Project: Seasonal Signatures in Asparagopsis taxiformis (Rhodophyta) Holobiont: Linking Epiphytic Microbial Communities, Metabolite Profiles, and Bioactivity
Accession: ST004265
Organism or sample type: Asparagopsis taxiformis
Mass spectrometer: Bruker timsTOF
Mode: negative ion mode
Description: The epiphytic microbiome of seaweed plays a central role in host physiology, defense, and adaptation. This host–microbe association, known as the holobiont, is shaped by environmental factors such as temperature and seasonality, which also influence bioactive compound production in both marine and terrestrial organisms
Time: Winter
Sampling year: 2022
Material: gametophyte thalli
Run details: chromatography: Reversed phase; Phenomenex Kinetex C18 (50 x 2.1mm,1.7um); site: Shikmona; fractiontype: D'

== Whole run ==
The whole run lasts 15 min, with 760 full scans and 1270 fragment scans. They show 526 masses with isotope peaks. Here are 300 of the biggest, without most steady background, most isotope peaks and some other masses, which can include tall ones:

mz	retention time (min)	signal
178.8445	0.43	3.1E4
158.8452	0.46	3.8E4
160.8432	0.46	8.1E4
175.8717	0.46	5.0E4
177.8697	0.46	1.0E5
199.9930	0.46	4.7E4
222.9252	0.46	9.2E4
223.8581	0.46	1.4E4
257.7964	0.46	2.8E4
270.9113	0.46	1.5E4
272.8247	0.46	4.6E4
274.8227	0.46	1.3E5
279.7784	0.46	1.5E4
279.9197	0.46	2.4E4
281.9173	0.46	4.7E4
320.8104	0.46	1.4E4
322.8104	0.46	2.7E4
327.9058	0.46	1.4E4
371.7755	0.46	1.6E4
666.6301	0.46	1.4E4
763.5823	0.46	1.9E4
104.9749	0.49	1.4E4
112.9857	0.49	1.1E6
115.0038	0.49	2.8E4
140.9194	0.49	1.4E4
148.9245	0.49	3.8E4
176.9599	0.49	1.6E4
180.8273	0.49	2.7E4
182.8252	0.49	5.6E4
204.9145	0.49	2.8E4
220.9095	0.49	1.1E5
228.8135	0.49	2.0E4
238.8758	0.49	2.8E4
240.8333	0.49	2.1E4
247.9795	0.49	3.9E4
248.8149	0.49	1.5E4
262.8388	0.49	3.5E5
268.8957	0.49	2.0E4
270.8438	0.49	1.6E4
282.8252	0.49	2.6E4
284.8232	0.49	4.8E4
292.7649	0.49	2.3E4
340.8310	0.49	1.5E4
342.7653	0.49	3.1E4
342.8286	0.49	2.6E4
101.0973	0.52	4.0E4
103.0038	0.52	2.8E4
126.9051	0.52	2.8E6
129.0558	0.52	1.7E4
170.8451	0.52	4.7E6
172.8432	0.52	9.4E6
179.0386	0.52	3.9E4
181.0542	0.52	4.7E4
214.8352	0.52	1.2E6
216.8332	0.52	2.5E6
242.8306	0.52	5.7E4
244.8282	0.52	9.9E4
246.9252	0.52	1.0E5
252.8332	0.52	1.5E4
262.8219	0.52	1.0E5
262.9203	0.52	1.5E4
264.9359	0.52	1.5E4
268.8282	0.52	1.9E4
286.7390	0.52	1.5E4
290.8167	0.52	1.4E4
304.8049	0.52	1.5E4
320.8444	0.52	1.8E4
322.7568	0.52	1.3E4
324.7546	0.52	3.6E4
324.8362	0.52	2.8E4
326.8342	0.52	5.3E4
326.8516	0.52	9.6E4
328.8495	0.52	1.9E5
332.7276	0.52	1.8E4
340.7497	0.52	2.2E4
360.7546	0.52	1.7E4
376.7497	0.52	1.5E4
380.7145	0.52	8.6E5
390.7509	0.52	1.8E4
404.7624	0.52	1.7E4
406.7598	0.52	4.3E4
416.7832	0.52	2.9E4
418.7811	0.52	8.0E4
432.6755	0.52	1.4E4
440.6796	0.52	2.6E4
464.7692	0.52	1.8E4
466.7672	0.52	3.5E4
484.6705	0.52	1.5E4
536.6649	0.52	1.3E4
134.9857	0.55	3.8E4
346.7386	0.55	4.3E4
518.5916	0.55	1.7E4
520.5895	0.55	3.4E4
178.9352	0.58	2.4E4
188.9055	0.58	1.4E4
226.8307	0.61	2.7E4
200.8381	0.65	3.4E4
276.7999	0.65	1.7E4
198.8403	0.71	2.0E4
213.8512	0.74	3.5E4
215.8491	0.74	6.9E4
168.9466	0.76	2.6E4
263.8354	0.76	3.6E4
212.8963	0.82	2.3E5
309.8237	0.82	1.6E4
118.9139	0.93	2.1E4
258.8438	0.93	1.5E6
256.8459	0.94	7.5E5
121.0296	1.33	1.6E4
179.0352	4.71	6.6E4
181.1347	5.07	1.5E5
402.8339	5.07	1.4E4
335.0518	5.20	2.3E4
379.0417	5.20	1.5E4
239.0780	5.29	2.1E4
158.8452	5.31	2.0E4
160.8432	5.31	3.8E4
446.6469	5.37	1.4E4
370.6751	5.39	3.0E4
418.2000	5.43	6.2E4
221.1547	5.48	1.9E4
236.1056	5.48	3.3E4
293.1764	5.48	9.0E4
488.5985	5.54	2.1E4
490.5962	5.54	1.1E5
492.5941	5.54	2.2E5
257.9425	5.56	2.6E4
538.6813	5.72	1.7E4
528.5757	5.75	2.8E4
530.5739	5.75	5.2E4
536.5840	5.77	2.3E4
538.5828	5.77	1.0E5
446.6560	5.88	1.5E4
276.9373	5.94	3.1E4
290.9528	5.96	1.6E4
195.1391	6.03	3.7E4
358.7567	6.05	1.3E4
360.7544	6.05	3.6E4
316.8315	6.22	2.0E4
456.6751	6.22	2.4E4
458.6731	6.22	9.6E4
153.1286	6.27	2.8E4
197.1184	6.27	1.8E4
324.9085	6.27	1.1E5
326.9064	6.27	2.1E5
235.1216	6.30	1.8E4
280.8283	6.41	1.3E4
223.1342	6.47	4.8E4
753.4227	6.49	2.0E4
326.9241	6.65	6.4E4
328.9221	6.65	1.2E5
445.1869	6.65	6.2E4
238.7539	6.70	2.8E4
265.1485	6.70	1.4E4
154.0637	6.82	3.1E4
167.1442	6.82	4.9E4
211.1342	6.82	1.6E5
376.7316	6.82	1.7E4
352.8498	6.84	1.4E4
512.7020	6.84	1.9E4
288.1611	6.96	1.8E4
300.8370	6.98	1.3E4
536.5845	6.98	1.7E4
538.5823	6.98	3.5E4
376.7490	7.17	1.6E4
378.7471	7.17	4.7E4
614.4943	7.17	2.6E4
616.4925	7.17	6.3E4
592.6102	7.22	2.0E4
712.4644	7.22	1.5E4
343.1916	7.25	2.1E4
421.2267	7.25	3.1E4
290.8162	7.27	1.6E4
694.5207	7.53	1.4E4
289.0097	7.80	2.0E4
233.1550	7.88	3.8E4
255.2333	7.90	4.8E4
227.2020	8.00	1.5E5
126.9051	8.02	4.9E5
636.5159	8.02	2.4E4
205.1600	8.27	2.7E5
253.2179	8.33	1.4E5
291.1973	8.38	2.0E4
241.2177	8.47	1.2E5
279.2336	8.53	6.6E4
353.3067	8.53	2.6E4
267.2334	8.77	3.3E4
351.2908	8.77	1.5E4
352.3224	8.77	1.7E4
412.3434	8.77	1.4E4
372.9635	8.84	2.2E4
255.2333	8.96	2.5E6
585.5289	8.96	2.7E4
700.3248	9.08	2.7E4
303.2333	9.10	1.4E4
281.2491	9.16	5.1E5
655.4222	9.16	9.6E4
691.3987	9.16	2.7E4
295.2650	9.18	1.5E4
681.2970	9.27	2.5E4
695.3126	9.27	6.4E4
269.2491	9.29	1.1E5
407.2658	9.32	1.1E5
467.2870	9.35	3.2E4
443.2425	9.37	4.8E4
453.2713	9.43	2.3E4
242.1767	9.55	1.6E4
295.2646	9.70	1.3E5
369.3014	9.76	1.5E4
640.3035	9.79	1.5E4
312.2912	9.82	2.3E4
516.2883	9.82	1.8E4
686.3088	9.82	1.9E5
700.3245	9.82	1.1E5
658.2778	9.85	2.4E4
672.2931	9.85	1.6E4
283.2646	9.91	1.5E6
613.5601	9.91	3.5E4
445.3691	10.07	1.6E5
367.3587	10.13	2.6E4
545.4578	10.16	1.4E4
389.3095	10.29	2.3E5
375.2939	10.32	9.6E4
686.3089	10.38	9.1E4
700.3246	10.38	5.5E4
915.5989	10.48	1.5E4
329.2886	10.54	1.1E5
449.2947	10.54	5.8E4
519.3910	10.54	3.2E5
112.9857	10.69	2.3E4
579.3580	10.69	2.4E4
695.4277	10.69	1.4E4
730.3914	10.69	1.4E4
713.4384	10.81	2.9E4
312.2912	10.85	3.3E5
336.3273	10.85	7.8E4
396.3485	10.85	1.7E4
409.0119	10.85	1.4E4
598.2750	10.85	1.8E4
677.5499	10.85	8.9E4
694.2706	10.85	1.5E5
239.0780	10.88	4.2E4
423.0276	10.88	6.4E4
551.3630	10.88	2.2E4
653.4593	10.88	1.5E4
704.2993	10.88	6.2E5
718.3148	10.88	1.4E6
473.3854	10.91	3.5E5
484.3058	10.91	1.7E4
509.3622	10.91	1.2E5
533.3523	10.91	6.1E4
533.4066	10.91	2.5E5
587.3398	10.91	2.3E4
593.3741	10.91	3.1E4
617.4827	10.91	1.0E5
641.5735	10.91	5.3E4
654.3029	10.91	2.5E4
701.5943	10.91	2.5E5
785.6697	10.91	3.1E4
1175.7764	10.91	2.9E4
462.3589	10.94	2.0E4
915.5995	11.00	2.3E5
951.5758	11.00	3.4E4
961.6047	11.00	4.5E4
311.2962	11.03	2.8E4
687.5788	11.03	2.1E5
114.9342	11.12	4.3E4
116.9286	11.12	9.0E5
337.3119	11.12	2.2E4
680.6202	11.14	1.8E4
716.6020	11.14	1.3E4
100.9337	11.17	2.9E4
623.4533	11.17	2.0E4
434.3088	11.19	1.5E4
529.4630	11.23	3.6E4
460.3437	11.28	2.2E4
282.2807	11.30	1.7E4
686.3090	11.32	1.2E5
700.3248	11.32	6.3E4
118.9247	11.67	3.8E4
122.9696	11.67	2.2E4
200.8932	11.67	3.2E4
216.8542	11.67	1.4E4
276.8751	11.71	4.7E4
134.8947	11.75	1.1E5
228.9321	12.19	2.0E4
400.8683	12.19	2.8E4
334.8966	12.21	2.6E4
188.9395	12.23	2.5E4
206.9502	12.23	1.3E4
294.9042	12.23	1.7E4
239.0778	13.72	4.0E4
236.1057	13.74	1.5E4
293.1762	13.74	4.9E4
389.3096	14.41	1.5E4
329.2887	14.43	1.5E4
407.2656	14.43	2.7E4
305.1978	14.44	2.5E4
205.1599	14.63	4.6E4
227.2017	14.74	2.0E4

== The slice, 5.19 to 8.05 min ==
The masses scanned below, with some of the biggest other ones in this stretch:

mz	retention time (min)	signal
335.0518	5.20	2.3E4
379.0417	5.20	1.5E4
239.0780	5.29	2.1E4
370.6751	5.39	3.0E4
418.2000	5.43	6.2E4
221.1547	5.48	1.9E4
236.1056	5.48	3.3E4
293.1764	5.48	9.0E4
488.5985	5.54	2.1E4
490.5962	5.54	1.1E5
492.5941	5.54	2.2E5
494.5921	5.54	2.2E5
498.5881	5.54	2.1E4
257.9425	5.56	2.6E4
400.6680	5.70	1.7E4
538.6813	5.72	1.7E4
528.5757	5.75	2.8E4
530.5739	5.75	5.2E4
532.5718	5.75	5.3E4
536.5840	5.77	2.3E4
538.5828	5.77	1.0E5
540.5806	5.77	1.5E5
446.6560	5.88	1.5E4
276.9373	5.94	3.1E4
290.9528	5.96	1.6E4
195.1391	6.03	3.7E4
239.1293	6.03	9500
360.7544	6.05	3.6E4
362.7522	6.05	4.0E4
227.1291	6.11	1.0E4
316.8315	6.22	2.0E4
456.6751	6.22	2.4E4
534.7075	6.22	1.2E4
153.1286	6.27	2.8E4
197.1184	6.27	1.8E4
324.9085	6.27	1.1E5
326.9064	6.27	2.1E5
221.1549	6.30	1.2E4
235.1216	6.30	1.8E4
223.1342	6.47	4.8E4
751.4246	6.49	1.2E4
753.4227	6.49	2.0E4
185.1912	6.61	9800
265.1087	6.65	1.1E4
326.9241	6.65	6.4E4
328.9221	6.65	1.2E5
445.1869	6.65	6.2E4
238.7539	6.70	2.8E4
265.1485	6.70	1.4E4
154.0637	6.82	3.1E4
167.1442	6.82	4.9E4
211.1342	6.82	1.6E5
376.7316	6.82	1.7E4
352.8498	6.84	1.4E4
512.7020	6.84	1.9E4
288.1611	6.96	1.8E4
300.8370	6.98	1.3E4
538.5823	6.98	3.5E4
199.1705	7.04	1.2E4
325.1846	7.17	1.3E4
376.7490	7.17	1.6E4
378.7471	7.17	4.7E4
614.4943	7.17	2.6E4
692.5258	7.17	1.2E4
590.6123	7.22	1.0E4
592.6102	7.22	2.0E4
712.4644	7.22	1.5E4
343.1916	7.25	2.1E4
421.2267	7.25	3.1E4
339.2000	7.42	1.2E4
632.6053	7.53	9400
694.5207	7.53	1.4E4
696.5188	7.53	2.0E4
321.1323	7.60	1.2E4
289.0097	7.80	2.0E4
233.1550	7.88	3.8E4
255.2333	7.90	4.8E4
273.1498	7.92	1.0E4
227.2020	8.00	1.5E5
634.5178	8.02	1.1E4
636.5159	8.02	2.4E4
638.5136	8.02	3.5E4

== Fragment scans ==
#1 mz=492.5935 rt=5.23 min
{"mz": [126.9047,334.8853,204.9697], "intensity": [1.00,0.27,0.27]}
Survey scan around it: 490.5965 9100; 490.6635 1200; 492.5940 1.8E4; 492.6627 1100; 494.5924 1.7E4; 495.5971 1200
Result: Reads as inorganic or metal-containing ion. This scan alone may not settle the call.

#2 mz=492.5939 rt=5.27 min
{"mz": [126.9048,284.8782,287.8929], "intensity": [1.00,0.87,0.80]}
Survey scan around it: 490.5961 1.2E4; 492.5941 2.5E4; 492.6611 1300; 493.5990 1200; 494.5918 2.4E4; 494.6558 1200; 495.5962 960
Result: Reads as inorganic or metal-containing ion. This scan alone may not settle the call.

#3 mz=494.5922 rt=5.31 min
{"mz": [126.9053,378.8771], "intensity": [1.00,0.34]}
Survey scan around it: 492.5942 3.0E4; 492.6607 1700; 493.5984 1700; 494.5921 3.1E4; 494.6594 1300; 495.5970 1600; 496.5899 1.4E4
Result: Reads as inorganic or metal-containing ion. This scan alone may not settle the call.

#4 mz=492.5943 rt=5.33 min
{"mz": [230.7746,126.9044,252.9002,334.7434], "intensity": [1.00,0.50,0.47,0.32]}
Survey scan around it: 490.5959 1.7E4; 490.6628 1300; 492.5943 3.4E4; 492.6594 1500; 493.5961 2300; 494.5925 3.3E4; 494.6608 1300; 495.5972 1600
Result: Reads as inorganic or metal-containing ion. This scan alone may not settle the call.

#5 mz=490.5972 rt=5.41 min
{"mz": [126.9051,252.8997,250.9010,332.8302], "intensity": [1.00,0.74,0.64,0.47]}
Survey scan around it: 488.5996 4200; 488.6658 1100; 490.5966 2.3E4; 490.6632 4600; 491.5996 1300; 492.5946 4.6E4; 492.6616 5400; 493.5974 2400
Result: Reads as inorganic or metal-containing ion. This scan alone may not settle the call.

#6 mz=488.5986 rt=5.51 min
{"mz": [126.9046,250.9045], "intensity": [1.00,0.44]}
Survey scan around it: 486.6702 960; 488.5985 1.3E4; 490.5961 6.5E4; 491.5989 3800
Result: Reads as inorganic or metal-containing ion. This scan alone may not settle the call.

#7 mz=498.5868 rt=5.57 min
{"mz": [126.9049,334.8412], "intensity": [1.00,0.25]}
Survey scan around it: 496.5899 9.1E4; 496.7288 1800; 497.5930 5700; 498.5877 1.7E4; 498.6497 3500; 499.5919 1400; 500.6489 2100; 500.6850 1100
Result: Reads as inorganic or metal-containing ion. This scan alone may not settle the call.

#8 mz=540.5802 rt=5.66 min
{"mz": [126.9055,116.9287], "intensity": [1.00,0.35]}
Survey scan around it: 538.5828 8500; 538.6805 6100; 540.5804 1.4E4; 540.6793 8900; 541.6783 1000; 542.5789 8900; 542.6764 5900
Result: Reads as inorganic or metal-containing ion. This scan alone may not settle the call.

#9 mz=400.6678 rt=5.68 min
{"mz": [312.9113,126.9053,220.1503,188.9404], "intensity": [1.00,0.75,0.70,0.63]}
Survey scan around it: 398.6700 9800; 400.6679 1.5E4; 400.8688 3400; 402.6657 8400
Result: Reads as inorganic or metal-containing ion. This scan alone may not settle the call.

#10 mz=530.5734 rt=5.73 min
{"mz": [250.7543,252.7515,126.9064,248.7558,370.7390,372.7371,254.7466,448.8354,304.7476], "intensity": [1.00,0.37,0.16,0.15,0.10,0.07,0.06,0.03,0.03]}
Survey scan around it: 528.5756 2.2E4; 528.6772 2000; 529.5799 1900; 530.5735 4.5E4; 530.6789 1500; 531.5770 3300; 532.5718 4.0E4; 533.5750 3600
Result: Reads as inorganic or metal-containing ion.

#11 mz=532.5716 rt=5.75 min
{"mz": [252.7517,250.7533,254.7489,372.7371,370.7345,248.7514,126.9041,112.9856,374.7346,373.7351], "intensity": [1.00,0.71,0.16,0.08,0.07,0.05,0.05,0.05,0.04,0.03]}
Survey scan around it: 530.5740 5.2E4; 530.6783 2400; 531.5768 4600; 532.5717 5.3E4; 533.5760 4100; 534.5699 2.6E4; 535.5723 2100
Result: Reads as inorganic or metal-containing ion.

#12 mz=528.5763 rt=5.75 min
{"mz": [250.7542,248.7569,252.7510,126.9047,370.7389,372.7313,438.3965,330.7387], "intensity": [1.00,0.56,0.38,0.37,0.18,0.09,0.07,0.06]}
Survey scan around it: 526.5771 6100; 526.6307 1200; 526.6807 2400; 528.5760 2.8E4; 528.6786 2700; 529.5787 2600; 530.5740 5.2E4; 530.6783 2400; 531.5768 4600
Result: Reads as inorganic or metal-containing ion.

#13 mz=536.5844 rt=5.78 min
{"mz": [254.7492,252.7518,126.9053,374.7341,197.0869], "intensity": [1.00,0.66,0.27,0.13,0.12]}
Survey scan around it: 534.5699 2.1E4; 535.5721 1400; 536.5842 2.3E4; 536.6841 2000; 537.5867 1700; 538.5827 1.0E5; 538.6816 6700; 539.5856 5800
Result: Reads as inorganic or metal-containing ion.

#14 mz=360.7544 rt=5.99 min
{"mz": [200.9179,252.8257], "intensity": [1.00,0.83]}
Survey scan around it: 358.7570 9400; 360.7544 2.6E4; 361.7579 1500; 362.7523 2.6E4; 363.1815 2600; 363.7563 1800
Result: Reads as inorganic or metal-containing ion. This scan alone may not settle the call.

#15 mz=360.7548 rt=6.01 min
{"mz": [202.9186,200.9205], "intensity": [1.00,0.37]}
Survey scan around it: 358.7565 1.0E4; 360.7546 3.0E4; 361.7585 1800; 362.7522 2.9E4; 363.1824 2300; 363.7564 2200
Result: Reads as inorganic or metal-containing ion. This scan alone may not settle the call.

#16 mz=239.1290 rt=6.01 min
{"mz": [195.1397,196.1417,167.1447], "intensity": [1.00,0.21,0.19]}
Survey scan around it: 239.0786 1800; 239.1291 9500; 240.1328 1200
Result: Ion C13H19O4-, likely [M-H]- of C13H20O4; structure open.
Peak assignments: 195.1397 C12H19O2- (CO2 lost); 167.1447 C11H19O- (C2O3 lost)
Chance of each structure for C13H20O4 [M-H]-: 2-oxo-8-propan-2-yl-1-oxaspiro[4.5]decane-3-carboxylic acid, CC(C)C1CCC2(CC1)CC(C(=O)O)C(=O)O2 15%; Deoxysporothric acid, C=C(C(=O)O)C1CC(CCCCCC)OC1=O 4%; 2-cyclohexyl-3-propan-2-ylbut-2-enedioic acid, CC(C)C(C(=O)O)=C(C(=O)O)C1CCCCC1 4%; something else 77%

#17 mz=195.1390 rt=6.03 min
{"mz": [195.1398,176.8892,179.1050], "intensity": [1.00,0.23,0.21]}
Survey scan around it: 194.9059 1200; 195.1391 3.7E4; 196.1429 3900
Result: The ion is C12H19O2-. This scan alone may not settle the call.

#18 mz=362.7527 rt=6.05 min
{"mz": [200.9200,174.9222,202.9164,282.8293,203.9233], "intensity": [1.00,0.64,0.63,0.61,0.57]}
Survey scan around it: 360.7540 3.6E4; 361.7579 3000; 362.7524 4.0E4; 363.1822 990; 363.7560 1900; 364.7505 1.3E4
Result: Reads as inorganic or metal-containing ion. This scan alone may not settle the call.

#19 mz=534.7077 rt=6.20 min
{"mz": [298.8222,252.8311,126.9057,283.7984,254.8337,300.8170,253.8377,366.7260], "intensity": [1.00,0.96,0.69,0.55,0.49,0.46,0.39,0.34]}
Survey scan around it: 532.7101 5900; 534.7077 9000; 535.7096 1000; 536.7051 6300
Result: Reads as inorganic or metal-containing ion.

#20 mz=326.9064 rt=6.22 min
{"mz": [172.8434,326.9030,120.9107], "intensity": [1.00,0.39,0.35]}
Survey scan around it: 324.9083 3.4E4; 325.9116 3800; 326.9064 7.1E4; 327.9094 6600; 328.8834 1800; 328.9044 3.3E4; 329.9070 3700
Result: Reads as inorganic or metal-containing ion. This scan alone may not settle the call.

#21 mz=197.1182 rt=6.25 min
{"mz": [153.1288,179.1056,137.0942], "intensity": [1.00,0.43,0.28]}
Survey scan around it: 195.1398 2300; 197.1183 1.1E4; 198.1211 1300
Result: The ion is C11H17O3-.
Peak assignments: 153.1288 C10H17O- (CO2 lost)

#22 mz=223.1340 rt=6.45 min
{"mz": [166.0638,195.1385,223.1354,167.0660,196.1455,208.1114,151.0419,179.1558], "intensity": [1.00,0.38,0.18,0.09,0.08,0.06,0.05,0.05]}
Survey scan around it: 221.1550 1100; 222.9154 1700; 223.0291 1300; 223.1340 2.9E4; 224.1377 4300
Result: Ion C13H19O3-, likely [M-H]- of C13H20O3; structure open.
Peak assignments: 223.1354 precursor; 195.1385 C12H19O2- (CO lost); 166.0638 C9H10O3-•

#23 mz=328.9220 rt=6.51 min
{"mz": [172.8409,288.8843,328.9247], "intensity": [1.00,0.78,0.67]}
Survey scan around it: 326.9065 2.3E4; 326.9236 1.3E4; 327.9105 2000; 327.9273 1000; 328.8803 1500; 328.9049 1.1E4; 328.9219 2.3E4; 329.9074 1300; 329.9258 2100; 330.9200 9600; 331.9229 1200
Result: Reads as inorganic or metal-containing ion. This scan alone may not settle the call.

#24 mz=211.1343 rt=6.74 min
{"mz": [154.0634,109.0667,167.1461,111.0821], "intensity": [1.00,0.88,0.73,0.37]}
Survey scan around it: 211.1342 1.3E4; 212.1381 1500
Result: Ion C12H19O3-, likely [M-H]- of C12H20O3; structure open.
Peak assignments: 154.0634 C8H10O3-•; 111.0821 C7H11O-; 109.0667 C7H9O-
Chance of each structure for C12H20O3 [M-H]-: 2-tert-butyl-5,5-dimethyl-4-oxohex-2-enoic acid, CC(C)(C)C(=O)C=C(C(=O)O)C(C)(C)C 6%; 3,3-bis(2-methylpropyl)oxolane-2,5-dione, CC(C)CC1(CC(C)C)CC(=O)OC1=O 6%; 3,5-ditert-butyl-5-hydroxyfuran-2-one, CC(C)(C)C1=CC(O)(C(C)(C)C)OC1=O 6%; 3,4-ditert-butyloxolane-2,5-dione, CC(C)(C)C1C(=O)OC(=O)C1C(C)(C)C 3%; something else 79%

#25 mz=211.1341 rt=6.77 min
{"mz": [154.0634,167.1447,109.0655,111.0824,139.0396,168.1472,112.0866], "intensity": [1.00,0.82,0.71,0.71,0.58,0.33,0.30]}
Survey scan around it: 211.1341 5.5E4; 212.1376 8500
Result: Ion C12H19O3-, likely [M-H]- of C12H20O3; structure open.
Peak assignments: 167.1447 C11H19O- (CO2 lost); 154.0634 C8H10O3-•; 139.0396 C7H7O3- (C5H12 lost); 111.0824 C7H11O-; 109.0655 C7H9O-
Chance of each structure for C12H20O3 [M-H]-: 2-tert-butyl-5,5-dimethyl-4-oxohex-2-enoic acid, CC(C)(C)C(=O)C=C(C(=O)O)C(C)(C)C 6%; 3,3-bis(2-methylpropyl)oxolane-2,5-dione, CC(C)CC1(CC(C)C)CC(=O)OC1=O 6%; 3,5-ditert-butyl-5-hydroxyfuran-2-one, CC(C)(C)C1=CC(O)(C(C)(C)C)OC1=O 6%; 3,4-ditert-butyloxolane-2,5-dione, CC(C)(C)C1C(=O)OC(=O)C1C(C)(C)C 3%; something else 79%

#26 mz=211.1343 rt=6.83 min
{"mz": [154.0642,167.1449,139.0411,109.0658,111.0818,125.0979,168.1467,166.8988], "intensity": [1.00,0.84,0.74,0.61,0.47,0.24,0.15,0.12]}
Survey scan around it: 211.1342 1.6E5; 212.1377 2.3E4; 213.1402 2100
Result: Ion C12H19O3-, likely [M-H]- of C12H20O3; structure open.
Peak assignments: 167.1449 C11H19O- (CO2 lost); 154.0642 C8H10O3-•; 139.0411 C7H7O3- (C5H12 lost); 125.0979 C8H13O- (C4H6O2 lost); 111.0818 C7H11O-; 109.0658 C7H9O-
Chance of each structure for C12H20O3 [M-H]-: 2-tert-butyl-5,5-dimethyl-4-oxohex-2-enoic acid, CC(C)(C)C(=O)C=C(C(=O)O)C(C)(C)C 6%; 3,3-bis(2-methylpropyl)oxolane-2,5-dione, CC(C)CC1(CC(C)C)CC(=O)OC1=O 6%; 3,5-ditert-butyl-5-hydroxyfuran-2-one, CC(C)(C)C1=CC(O)(C(C)(C)C)OC1=O 6%; 3,4-ditert-butyloxolane-2,5-dione, CC(C)(C)C1C(=O)OC(=O)C1C(C)(C)C 3%; something else 79%

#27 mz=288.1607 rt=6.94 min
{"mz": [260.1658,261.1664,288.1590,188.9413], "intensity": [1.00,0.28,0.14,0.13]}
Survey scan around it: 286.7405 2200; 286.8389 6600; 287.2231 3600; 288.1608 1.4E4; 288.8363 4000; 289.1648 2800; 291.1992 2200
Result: Ion C17H22NO3-, likely [M-H]- of C17H23NO3; structure open.
Peak assignments: 288.1590 precursor; 260.1658 C16H22NO2- (CO lost)

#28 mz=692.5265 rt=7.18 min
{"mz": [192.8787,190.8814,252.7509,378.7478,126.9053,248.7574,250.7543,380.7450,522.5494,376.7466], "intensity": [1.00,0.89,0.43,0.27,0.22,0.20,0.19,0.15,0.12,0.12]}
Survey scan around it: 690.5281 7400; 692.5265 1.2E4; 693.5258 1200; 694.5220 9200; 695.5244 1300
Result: Reads as inorganic or metal-containing ion.

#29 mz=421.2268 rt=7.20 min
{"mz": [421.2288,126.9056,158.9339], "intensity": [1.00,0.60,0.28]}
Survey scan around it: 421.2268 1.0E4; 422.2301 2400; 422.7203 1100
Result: Tentative composition C20H37O7S-. This scan alone may not settle the call.

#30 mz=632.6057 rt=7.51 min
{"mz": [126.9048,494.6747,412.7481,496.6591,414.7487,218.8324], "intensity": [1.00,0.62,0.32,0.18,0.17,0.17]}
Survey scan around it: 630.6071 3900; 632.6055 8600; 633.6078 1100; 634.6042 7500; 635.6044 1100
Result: Reads as inorganic or metal-containing ion.

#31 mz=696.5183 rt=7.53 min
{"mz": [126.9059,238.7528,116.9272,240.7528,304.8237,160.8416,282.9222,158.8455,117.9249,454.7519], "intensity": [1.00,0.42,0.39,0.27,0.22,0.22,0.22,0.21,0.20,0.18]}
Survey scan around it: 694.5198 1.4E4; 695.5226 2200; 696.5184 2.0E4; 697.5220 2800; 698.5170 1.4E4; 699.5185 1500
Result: Reads as inorganic or metal-containing ion. This scan alone may not settle the call.

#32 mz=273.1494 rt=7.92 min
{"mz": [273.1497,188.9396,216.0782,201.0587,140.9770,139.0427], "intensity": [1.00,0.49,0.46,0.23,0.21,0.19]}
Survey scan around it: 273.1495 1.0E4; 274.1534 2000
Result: Tentative composition C17H21O3-.

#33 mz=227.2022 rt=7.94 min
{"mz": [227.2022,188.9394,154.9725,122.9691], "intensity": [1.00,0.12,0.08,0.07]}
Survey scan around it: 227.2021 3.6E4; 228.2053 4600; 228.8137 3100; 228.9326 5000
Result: Tentative composition C14H27O2-.

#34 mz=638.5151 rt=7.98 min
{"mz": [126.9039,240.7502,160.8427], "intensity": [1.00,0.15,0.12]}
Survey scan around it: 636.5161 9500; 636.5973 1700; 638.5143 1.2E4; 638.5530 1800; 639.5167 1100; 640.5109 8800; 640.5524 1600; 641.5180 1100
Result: Reads as inorganic or metal-containing ion.

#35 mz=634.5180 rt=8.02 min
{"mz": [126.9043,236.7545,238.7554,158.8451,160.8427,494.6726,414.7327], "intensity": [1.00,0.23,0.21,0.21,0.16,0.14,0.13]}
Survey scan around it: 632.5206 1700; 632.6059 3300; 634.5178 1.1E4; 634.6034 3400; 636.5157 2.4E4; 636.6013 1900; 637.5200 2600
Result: Reads as inorganic or metal-containing ion.

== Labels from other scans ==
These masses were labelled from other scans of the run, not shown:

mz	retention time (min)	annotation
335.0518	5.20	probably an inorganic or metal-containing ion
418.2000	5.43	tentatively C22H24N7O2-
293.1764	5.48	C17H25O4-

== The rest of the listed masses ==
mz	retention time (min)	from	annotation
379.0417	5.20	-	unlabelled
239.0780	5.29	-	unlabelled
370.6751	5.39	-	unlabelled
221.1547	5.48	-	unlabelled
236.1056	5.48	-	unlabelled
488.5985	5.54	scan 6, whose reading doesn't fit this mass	unlabelled
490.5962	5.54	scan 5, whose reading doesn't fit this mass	unlabelled
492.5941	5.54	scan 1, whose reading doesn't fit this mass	unlabelled
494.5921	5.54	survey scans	probably an isotope peak of 492.5941
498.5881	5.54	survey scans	probably an isotope peak of 496.5902
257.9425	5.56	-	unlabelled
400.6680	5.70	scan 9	probably an inorganic or metal-containing ion
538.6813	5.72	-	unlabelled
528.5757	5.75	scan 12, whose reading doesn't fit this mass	unlabelled
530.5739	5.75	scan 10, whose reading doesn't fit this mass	unlabelled
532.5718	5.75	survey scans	probably an isotope peak of 530.5739
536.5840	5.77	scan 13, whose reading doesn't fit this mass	unlabelled
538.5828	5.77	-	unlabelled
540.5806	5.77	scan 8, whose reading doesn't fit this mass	unlabelled
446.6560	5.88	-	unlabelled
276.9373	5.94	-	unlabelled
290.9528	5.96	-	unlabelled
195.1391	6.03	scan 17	probably C12H19O2-
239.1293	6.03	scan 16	probably C13H20O4 [M-H]-
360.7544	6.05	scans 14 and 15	probably an inorganic or metal-containing ion
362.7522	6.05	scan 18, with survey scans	probably an isotope peak of 360.7544
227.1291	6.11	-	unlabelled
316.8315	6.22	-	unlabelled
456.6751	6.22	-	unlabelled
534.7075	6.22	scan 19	probably an inorganic or metal-containing ion
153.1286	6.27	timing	probably an in-source fragment of the molecule that gives 197.1184 (C11H17O3-)
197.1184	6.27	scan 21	C11H17O3-
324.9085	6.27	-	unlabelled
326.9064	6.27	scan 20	probably an inorganic or metal-containing ion
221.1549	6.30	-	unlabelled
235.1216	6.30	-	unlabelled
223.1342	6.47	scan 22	probably C13H20O3 [M-H]-
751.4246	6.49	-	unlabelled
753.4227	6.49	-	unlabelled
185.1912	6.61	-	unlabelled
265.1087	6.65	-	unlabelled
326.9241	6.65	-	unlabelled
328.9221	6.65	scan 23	probably an inorganic or metal-containing ion
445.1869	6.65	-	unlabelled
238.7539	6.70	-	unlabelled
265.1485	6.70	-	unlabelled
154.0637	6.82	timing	probably an in-source fragment of the molecule that gives 211.1342 (C12H20O3)
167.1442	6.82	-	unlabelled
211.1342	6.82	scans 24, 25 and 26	probably C12H20O3 [M-H]-
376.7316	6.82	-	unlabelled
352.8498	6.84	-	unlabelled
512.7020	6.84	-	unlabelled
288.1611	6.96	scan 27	probably C17H23NO3 [M-H]-
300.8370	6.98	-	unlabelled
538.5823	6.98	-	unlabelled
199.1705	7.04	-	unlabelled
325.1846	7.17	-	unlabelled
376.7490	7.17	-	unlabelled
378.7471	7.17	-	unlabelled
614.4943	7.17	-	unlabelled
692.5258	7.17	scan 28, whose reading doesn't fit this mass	unlabelled
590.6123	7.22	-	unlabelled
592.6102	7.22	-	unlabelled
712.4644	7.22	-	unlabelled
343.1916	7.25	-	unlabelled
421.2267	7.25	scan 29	tentatively C20H37O7S-
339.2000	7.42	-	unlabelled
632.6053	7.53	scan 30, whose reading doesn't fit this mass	unlabelled
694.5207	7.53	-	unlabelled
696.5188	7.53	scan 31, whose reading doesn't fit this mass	unlabelled
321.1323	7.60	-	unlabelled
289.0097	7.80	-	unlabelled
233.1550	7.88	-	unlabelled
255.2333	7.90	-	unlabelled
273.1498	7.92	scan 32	tentatively C17H21O3-
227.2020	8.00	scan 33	tentatively C14H27O2-
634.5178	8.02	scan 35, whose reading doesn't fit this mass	unlabelled
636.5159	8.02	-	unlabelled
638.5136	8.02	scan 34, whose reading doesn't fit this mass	unlabelled

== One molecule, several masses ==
- At 6.82 min, 2 masses probably come from one molecule, C12H20O3: 211.1342 [M-H]- and 154.0637 fragment.